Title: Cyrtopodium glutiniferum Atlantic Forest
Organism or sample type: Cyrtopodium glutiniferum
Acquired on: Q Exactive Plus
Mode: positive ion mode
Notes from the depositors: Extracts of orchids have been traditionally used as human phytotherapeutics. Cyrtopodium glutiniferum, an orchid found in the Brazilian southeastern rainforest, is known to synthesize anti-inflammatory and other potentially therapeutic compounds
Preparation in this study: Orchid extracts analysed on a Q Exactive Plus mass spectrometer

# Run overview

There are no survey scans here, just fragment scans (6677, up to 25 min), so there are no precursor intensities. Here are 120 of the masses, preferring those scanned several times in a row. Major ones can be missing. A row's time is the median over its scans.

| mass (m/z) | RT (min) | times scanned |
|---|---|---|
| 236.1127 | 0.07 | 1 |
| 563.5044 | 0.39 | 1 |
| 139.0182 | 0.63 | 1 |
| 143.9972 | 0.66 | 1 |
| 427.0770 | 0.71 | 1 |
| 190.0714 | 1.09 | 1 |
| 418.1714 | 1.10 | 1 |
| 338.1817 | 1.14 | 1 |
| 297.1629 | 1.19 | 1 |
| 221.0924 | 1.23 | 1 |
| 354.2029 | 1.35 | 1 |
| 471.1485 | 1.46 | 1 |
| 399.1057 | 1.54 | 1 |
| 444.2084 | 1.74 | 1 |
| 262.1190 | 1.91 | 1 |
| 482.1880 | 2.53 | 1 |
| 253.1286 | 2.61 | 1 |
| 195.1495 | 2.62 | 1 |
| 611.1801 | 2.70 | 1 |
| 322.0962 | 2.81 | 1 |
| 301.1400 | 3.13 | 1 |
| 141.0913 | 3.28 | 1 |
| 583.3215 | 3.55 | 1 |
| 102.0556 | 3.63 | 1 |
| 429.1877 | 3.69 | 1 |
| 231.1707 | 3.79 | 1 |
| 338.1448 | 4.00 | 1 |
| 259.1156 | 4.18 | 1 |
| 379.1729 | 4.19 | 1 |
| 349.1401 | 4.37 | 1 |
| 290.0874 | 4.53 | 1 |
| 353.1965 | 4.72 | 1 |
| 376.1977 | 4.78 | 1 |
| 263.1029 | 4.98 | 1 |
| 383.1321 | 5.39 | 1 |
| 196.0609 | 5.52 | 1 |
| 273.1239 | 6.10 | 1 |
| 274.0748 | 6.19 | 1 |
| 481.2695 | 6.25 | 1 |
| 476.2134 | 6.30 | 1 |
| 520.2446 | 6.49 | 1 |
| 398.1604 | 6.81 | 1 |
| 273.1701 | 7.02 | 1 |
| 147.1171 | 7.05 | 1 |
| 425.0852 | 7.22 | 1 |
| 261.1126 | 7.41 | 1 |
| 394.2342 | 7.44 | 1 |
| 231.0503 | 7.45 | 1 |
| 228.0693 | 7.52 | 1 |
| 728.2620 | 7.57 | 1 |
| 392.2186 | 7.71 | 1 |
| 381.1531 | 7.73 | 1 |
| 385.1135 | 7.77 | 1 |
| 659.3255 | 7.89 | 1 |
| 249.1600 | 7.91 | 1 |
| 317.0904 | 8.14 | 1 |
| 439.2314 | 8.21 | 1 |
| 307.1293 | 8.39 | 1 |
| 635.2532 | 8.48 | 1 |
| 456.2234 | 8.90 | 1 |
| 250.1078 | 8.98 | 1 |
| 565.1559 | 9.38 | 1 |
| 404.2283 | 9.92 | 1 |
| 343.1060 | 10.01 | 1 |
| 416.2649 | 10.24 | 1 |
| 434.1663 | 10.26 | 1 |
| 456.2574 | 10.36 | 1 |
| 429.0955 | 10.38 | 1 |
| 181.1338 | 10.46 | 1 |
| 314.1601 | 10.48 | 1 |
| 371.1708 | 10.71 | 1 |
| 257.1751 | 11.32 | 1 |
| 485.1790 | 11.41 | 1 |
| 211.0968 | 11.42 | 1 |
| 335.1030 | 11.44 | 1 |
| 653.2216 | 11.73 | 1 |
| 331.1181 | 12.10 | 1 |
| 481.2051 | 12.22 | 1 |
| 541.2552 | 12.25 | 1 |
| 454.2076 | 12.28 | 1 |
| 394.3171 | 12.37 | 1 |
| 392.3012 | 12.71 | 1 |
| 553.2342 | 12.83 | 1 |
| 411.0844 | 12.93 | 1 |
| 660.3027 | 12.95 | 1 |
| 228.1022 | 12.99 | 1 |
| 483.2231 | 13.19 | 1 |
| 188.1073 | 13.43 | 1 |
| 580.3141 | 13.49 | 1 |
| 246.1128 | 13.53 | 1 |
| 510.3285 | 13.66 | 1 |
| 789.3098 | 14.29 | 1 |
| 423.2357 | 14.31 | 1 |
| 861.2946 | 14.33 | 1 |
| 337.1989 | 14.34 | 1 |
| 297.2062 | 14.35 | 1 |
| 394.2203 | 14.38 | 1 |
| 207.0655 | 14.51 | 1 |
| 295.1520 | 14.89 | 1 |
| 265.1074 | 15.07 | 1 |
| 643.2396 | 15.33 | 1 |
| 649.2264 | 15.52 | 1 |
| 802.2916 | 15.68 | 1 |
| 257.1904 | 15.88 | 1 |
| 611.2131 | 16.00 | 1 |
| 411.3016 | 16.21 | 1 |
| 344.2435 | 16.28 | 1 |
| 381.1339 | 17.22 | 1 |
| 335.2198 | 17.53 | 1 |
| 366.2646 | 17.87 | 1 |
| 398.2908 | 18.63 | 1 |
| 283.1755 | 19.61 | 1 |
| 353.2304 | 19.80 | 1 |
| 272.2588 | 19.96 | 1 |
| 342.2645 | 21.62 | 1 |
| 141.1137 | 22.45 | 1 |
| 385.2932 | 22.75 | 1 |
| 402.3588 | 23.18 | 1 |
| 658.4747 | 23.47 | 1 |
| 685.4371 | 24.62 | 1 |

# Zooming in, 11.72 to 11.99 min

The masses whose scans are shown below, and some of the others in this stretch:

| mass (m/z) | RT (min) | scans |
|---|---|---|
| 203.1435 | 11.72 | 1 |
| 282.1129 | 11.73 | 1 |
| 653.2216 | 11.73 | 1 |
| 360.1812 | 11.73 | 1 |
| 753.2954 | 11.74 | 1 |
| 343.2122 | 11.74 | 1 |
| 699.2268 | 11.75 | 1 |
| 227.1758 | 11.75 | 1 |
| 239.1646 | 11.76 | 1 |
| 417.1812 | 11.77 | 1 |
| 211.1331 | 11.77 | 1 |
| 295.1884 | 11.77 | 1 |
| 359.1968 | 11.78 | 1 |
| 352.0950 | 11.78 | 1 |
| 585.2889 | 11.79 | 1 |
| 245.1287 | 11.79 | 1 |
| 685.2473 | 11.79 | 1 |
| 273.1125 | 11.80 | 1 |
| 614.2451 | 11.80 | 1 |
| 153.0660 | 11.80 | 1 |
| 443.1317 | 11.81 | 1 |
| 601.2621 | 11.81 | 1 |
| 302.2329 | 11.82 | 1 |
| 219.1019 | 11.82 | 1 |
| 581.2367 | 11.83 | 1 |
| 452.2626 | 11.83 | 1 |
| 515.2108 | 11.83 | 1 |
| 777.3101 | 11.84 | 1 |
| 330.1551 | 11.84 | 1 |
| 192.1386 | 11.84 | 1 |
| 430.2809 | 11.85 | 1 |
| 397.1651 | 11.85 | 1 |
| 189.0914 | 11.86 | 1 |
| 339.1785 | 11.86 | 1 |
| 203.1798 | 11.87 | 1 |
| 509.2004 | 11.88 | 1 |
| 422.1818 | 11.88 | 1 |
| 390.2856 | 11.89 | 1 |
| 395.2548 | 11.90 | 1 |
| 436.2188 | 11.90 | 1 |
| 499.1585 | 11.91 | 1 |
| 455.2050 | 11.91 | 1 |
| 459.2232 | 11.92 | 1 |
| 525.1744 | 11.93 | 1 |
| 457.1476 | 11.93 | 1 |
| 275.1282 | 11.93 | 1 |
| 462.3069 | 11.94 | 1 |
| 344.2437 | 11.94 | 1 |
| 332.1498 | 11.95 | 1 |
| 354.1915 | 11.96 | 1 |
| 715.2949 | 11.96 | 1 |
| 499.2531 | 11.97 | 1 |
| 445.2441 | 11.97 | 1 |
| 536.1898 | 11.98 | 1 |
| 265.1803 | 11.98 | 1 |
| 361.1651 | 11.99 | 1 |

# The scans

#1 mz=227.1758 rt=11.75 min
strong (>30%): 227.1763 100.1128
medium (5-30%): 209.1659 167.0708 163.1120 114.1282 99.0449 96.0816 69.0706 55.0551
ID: Assigned product ions: 209.1659 C12H21N2O+, 163.1120 C11H15O+, 100.1128 C6H14N+, 99.0449 C5H7O2+. Tentative composition C12H23N2O2+. Confidence 0.80.

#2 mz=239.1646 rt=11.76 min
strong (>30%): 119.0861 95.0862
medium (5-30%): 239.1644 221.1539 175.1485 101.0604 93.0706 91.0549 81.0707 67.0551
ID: Peaks explained: 119.0861 C9H11+, 95.0862 C7H11+. Ion formula C14H23O3+; adduct and structure open. Confidence 1.00.

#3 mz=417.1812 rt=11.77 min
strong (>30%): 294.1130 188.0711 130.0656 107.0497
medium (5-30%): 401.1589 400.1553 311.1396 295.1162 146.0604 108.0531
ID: Fragments: 188.0711 C11H10NO2+, 107.0497 C7H7O+. Ion C25H25N2O4+, likely [M+H]+ of C25H24N2O4; structure open. Confidence 0.98.

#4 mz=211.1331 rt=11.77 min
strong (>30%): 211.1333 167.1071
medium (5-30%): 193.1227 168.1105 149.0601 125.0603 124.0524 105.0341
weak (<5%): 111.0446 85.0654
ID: Assigned product ions: 167.1071 C10H15O2+, 125.0603 C7H9O2+. Ion formula C12H19O3+; adduct and structure open. Confidence 1.00.

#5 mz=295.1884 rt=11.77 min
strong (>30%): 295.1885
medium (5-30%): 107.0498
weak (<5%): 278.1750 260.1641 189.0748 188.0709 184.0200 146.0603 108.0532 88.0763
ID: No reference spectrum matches. No confident formula. Small ions: 88.0763 C4H10NO+.

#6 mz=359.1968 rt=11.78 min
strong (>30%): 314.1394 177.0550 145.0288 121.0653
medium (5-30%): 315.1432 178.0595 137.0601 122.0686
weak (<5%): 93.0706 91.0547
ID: Ion C20H27N2O4+, likely [M+NH4]+ of C20H23NO4; structure open. A better scan would help confirm this. Confidence 0.79.

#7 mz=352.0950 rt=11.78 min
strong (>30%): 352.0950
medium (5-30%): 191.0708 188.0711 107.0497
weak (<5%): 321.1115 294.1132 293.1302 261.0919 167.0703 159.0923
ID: Ion C18H19KNO4+, likely [M+K]+ of C18H19NO4; structure open. This ion alone may not settle the call. Confidence 0.79.

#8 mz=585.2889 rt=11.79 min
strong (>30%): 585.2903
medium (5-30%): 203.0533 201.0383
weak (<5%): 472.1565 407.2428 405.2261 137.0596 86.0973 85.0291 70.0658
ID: Peaks explained: 203.0533 C6H12NaO6+, 201.0383 C6H10NaO6+. Ion C27H46NaO12+, likely [M+Na]+ of C27H46O12; structure open. Confidence 0.91.

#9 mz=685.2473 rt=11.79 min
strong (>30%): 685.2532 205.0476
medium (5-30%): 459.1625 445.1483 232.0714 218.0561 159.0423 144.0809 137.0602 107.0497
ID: Fragment formulas: 205.0476 C9H10NaO4+, 159.0423 C8H8NaO2+, 107.0497 C7H7O+. Ion C33H42NaO14+, likely [M+Na]+ of C33H42O14; structure open. Confidence 0.96.

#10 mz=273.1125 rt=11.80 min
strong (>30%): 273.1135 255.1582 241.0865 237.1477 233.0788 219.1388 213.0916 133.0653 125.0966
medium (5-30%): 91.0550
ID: Assigned ions: 241.0865 C15H13O3+, 213.0916 C14H13O2+, 133.0653 C9H9O+, 125.0966 C8H13O+, 91.0550 C7H7+. Ion formula C16H17O4+; adduct and structure open. May be an in-source fragment. Confidence 1.00.

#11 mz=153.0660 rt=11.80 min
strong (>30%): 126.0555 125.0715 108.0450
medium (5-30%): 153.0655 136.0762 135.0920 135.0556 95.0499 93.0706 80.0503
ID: Assigned product ions: 126.0555 C6H8NO2+, 125.0715 C6H9N2O+, 108.0450 C6H6NO+, 95.0499 C6H7O+. Ion C7H9N2O2+, likely [M+H]+ of C7H8N2O2; structure open. Confidence 0.82.

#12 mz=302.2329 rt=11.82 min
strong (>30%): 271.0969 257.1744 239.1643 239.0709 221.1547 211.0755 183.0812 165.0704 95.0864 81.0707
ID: Peaks explained: 95.0864 C7H11+, 81.0707 C6H9+. Tentative composition C16H32NO4+.

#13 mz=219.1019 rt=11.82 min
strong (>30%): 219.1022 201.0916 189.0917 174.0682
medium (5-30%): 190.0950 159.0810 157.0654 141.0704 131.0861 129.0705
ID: Peaks explained: 201.0916 C13H13O2+, 189.0917 C12H13O2+, 131.0861 C10H11+. Ion formula C13H15O3+; adduct and structure open. Confidence 1.00.

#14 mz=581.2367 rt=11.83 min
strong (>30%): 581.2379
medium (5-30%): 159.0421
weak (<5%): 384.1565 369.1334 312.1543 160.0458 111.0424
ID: Fragment formulas: 369.1334 C19H22NaO6+, 159.0421 C8H8NaO2+, 111.0424 C4H8NaO2+. [M+Na]+ of C30H38O10; best candidate, uncertain: COc1cc(CC(CO)C(CO)Cc2ccc(OC(CO)C(O)c3ccc(O)c(OC)c3)c(OC)c2)ccc1O. Confidence 0.52.
Candidates for C30H38O10 [M+Na]+, with the chance of each:
  COc1cc(CC(CO)C(CO)Cc2ccc(OC(CO)C(O)c3ccc(O)c(OC)c3)c(OC)c2)ccc1O: 0.52
  other: 0.48

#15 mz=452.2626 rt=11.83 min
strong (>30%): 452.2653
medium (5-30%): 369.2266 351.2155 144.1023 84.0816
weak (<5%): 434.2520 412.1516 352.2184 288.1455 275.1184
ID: Ion formula C22H39NNaO7+; adduct and structure open. This ion alone may not settle the call. Confidence 0.98.

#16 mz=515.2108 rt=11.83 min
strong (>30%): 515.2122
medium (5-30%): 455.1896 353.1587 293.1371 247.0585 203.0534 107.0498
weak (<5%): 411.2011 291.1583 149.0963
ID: Fragments: 353.1587 C16H26NaO7+, 293.1371 C14H22NaO5+, 203.0534 C6H12NaO6+, 107.0498 C7H7O+. Ion C22H36NaO12+, likely [M+Na]+ of C22H36O12; structure open. Confidence 0.99.

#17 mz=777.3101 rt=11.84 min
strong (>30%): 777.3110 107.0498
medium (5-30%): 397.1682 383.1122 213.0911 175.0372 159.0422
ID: Assigned product ions: 383.1122 C19H20NaO7+, 175.0372 C8H8NaO3+, 159.0422 C8H8NaO2+, 107.0498 C7H7O+. Tentative composition C40H50NaO14+. Confidence 0.59.
Candidates for C40H50O14 [M+Na]+, with the chance of each:
  COc1cc(C(O)C(CO)Oc2ccc(CC(CO)C(CO)Cc3ccc(OC(CO)C(O)c4ccc(O)c(OC)c4)c(OC)c3)cc2OC)ccc1O: 0.06
  COc1cc(CC(CO)C(CO)Cc2ccc(OC(CO)C(O)c3ccc(OC(CO)C(O)c4ccc(O)c(OC)c4)c(OC)c3)c(OC)c2)ccc1O (in silico): 0.05
  COc1cc(CC(O)(CO)C(CO)Cc2ccc(O)c(OCOc3ccc(CC(CO)C(O)(CO)Cc4ccc(O)c(OC)c4)cc3OC)c2)ccc1O: 0.04
  other: 0.85

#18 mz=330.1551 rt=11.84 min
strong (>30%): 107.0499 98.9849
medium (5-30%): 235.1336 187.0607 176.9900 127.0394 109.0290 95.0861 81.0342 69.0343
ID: Ion C15H24NO7+, likely [M+NH4]+ of C15H20O7; structure open. A better scan would help confirm this. Confidence 0.93.

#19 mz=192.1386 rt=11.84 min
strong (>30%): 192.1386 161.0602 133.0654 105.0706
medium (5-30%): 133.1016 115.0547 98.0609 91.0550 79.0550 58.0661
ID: Fragment formulas: 133.0654 C9H9O+, 105.0706 C8H9+. Ion formula C12H18NO+; adduct and structure open. Confidence 0.99.

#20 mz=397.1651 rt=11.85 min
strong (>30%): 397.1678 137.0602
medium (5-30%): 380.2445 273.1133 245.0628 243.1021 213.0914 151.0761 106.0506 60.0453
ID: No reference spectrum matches. No confident formula. Small ions: 106.0506 C3H8NO3+.

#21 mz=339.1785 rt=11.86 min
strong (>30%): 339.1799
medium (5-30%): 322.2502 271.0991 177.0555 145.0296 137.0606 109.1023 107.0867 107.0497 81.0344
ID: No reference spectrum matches. No confident formula. Small ions: 137.0606 C8H9O2+, 109.1023 C8H13+, 107.0497 C7H7O+, 81.0344 C5H5O+.

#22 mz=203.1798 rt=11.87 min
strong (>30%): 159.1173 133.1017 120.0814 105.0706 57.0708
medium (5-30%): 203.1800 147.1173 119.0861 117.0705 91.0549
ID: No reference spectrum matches. No confident formula. Losses from the precursor: C4H8 to 147.1173. Small ions: 159.1173 C12H15+, 133.1017 C10H13+, 119.0861 C9H11+, 117.0705 C9H9+, 105.0706 C8H9+.

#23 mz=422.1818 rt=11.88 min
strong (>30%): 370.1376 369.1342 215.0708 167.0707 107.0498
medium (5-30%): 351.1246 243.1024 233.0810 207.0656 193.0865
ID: Peaks explained: 369.1342 C21H21O6+, 243.1024 C15H15O3+, 215.0708 C13H11O3+, 193.0865 C11H13O3+, 167.0707 C9H11O3+, 107.0498 C7H7O+. Ion C21H28NO8+, likely [M+NH4]+ of C21H24O8; structure open. Confidence 0.97.

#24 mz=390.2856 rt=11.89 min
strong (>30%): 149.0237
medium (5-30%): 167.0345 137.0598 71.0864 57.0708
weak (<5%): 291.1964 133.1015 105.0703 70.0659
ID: Tentative composition C20H40NO6+. This spectrum alone may not be enough to confirm it. Confidence 0.78.

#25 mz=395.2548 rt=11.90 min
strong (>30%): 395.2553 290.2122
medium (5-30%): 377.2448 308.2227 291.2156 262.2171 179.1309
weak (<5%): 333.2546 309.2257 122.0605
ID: Assigned ions: 377.2448 C21H33N2O4+, 333.2546 C20H33N2O2+, 290.2122 C18H28NO2+, 262.2171 C17H28NO+, 122.0605 C7H8NO+. Ion C21H35N2O5+, likely [M+H]+ of C21H34N2O5; structure open. Confidence 0.73.

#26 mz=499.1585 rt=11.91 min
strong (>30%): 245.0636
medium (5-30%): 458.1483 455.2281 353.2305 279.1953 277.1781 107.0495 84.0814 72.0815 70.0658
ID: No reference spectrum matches. No confident formula. Small ions: 107.0495 C7H7O+, 84.0814 C5H10N+, 72.0815 C4H10N+, 70.0658 C4H8N+. Often a marker: 84.0814 (lysine or pipecolate immonium); isomers are possible.

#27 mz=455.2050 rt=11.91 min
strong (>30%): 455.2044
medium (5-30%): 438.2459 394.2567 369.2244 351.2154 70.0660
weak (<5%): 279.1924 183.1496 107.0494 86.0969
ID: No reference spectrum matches. No confident formula. Small ions: 107.0494 C7H7O+, 86.0969 C5H12N+, 70.0660 C4H8N+. Often a marker: 70.0660 (proline immonium); isomers are possible.

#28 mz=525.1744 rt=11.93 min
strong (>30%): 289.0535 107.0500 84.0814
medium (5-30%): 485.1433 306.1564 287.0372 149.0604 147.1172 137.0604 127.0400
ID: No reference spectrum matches. No confident formula. Small ions: 147.1172 C11H15+, 137.0604 C8H9O2+, 127.0400 C6H7O3+, 107.0500 C7H7O+, 84.0814 C5H10N+. Often a marker: 84.0814 (lysine or pipecolate immonium); isomers are possible.

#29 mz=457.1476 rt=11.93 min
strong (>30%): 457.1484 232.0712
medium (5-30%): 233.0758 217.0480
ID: Ion C22H26NaO9+, likely [M+Na]+ of C22H26O9; structure open. Confidence 0.90.
Candidates for C22H26O9 [M+Na]+, with the chance of each:
  COc1cc(C(=O)C(CO)Oc2c(OC)cc(C=CCO)cc2OC)cc(OC)c1O (in silico): 0.12
  COc1cc(C(O)C(CO)Oc2c(OC)cc(C=CCO)cc2OC)cc2c1OCO2 (in silico): 0.05
  other: 0.83

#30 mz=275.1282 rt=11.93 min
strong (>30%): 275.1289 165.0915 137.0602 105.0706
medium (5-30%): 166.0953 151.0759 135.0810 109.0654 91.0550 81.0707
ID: Fragments: 165.0915 C10H13O2+, 151.0759 C9H11O2+, 137.0602 C8H9O2+, 109.0654 C7H9O+, 105.0706 C8H9+, 81.0707 C6H9+. Ion formula C16H19O4+; adduct and structure open. Confidence 1.00.

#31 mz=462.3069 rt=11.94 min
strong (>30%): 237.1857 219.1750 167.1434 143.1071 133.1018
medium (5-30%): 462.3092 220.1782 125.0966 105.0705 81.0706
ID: Tentative composition C23H44NO8+. This spectrum alone may not be enough to confirm it. Confidence 0.65.

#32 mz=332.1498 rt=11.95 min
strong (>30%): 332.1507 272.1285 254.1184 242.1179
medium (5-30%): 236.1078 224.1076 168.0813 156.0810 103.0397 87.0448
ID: Peaks explained: 254.1184 C16H16NO2+, 224.1076 C15H14NO+, 156.0810 C11H10N+. Ion C18H22NO5+, likely [M+H]+ of C18H21NO5; structure open. Confidence 0.91.

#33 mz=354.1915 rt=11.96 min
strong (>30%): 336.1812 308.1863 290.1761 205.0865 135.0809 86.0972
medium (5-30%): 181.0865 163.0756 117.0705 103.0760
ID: Fragment formulas: 290.1761 C17H24NO3+, 205.0865 C12H13O3+, 181.0865 C10H13O3+, 135.0809 C9H11O+, 117.0705 C9H9+, 86.0972 C5H12N+. Ion C18H28NO6+, likely [M+H]+ of C18H27NO6; structure open. Confidence 0.92.
Candidates for C18H27NO6 [M+H]+, with the chance of each:
  CCC(C)C(NC(=O)CC1CCC(=O)C1CC=CCC(=O)O)C(=O)O: 0.47
  other: 0.53

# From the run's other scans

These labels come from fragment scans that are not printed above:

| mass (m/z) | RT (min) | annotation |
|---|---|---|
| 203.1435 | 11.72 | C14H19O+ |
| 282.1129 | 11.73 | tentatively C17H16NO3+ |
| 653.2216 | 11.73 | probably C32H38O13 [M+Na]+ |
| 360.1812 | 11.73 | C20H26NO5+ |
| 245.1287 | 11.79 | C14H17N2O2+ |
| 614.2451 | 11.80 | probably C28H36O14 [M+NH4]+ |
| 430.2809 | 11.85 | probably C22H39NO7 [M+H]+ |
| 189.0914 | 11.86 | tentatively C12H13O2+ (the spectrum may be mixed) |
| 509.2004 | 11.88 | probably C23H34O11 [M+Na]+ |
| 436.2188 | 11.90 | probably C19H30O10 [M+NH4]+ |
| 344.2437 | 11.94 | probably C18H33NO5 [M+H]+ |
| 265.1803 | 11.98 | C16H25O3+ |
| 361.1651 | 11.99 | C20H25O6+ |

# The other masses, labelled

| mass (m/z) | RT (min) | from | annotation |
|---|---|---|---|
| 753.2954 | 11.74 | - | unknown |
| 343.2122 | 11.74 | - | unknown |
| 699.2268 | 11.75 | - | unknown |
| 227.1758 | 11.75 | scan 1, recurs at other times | tentatively C12H23N2O2+ (perhaps background, or a peak's tail) |
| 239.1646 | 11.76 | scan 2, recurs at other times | C14H23O3+ (perhaps background, or a peak's tail) |
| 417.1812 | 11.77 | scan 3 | probably C25H24N2O4 [M+H]+ |
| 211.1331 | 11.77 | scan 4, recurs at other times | C12H19O3+ (perhaps background, or a peak's tail) |
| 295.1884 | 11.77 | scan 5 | unknown |
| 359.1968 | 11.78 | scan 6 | probably C20H23NO4 [M+NH4]+ |
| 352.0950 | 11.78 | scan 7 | probably C18H19NO4 [M+K]+ |
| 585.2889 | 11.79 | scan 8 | probably C27H46O12 [M+Na]+ |
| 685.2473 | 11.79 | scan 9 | probably C33H42O14 [M+Na]+ |
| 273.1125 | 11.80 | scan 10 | C16H17O4+ |
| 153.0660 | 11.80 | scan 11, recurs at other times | probably C7H8N2O2 [M+H]+ (perhaps background, or a peak's tail) |
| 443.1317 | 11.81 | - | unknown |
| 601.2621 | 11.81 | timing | probably [M+K]+ of the molecule that gives 585.2889 (C27H46O12) |
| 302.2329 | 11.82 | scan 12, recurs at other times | tentatively C16H32NO4+ (perhaps background, or a peak's tail) |
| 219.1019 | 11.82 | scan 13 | C13H15O3+ |
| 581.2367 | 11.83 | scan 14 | tentatively COc1cc(CC(CO)C(CO)Cc2ccc(OC(CO)C(O)c3ccc(O)c(OC)c3)c(OC)c2)ccc1O, C30H38O10 [M+Na]+ |
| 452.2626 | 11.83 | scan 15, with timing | probably [M+Na]+ of the molecule that gives 430.2809 (C22H39NO7) |
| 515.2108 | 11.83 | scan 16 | probably C22H36O12 [M+Na]+ |
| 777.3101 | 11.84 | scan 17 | tentatively C40H50NaO14+ |
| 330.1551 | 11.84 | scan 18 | probably C15H20O7 [M+NH4]+ |
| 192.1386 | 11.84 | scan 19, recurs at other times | C12H18NO+ (perhaps background, or a peak's tail) |
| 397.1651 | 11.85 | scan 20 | unknown |
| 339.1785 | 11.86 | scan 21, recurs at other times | unknown (perhaps background, or a peak's tail) |
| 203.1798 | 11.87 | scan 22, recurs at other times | unknown (perhaps background, or a peak's tail) |
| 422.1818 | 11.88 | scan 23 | probably C21H24O8 [M+NH4]+ |
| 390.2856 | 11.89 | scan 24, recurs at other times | tentatively C20H40NO6+ (perhaps background, or a peak's tail) |
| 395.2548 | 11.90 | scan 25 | probably C21H34N2O5 [M+H]+ |
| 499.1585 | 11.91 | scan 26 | unknown |
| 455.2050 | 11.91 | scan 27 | unknown |
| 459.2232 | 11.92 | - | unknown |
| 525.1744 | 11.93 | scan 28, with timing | probably [M+K]+ of the molecule that gives 509.2004 (C23H34O11) |
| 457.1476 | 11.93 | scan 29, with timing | probably C22H26O9 [M+Na]+, though it may just be [M+K]+ of the molecule that gives 436.2188 (C19H30O10) |
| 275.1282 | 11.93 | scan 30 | C16H19O4+ |
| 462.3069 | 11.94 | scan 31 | tentatively C23H44NO8+ |
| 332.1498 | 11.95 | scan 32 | probably C18H21NO5 [M+H]+ |
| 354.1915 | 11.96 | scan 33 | probably C18H27NO6 [M+H]+ |
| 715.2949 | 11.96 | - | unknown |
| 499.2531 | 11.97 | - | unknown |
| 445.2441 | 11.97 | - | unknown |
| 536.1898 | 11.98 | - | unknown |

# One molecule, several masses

- At 11.79 min, 2 masses probably come from one molecule, C27H46O12: 585.2889 [M+Na]+ and 601.2621 [M+K]+.
- At 11.85 min, 2 masses probably come from one molecule, C22H39NO7: 430.2809 [M+H]+ and 452.2626 [M+Na]+.
- At 11.88 min, 2 masses probably come from one molecule, C23H34O11: 509.2004 [M+Na]+ and 525.1744 [M+K]+.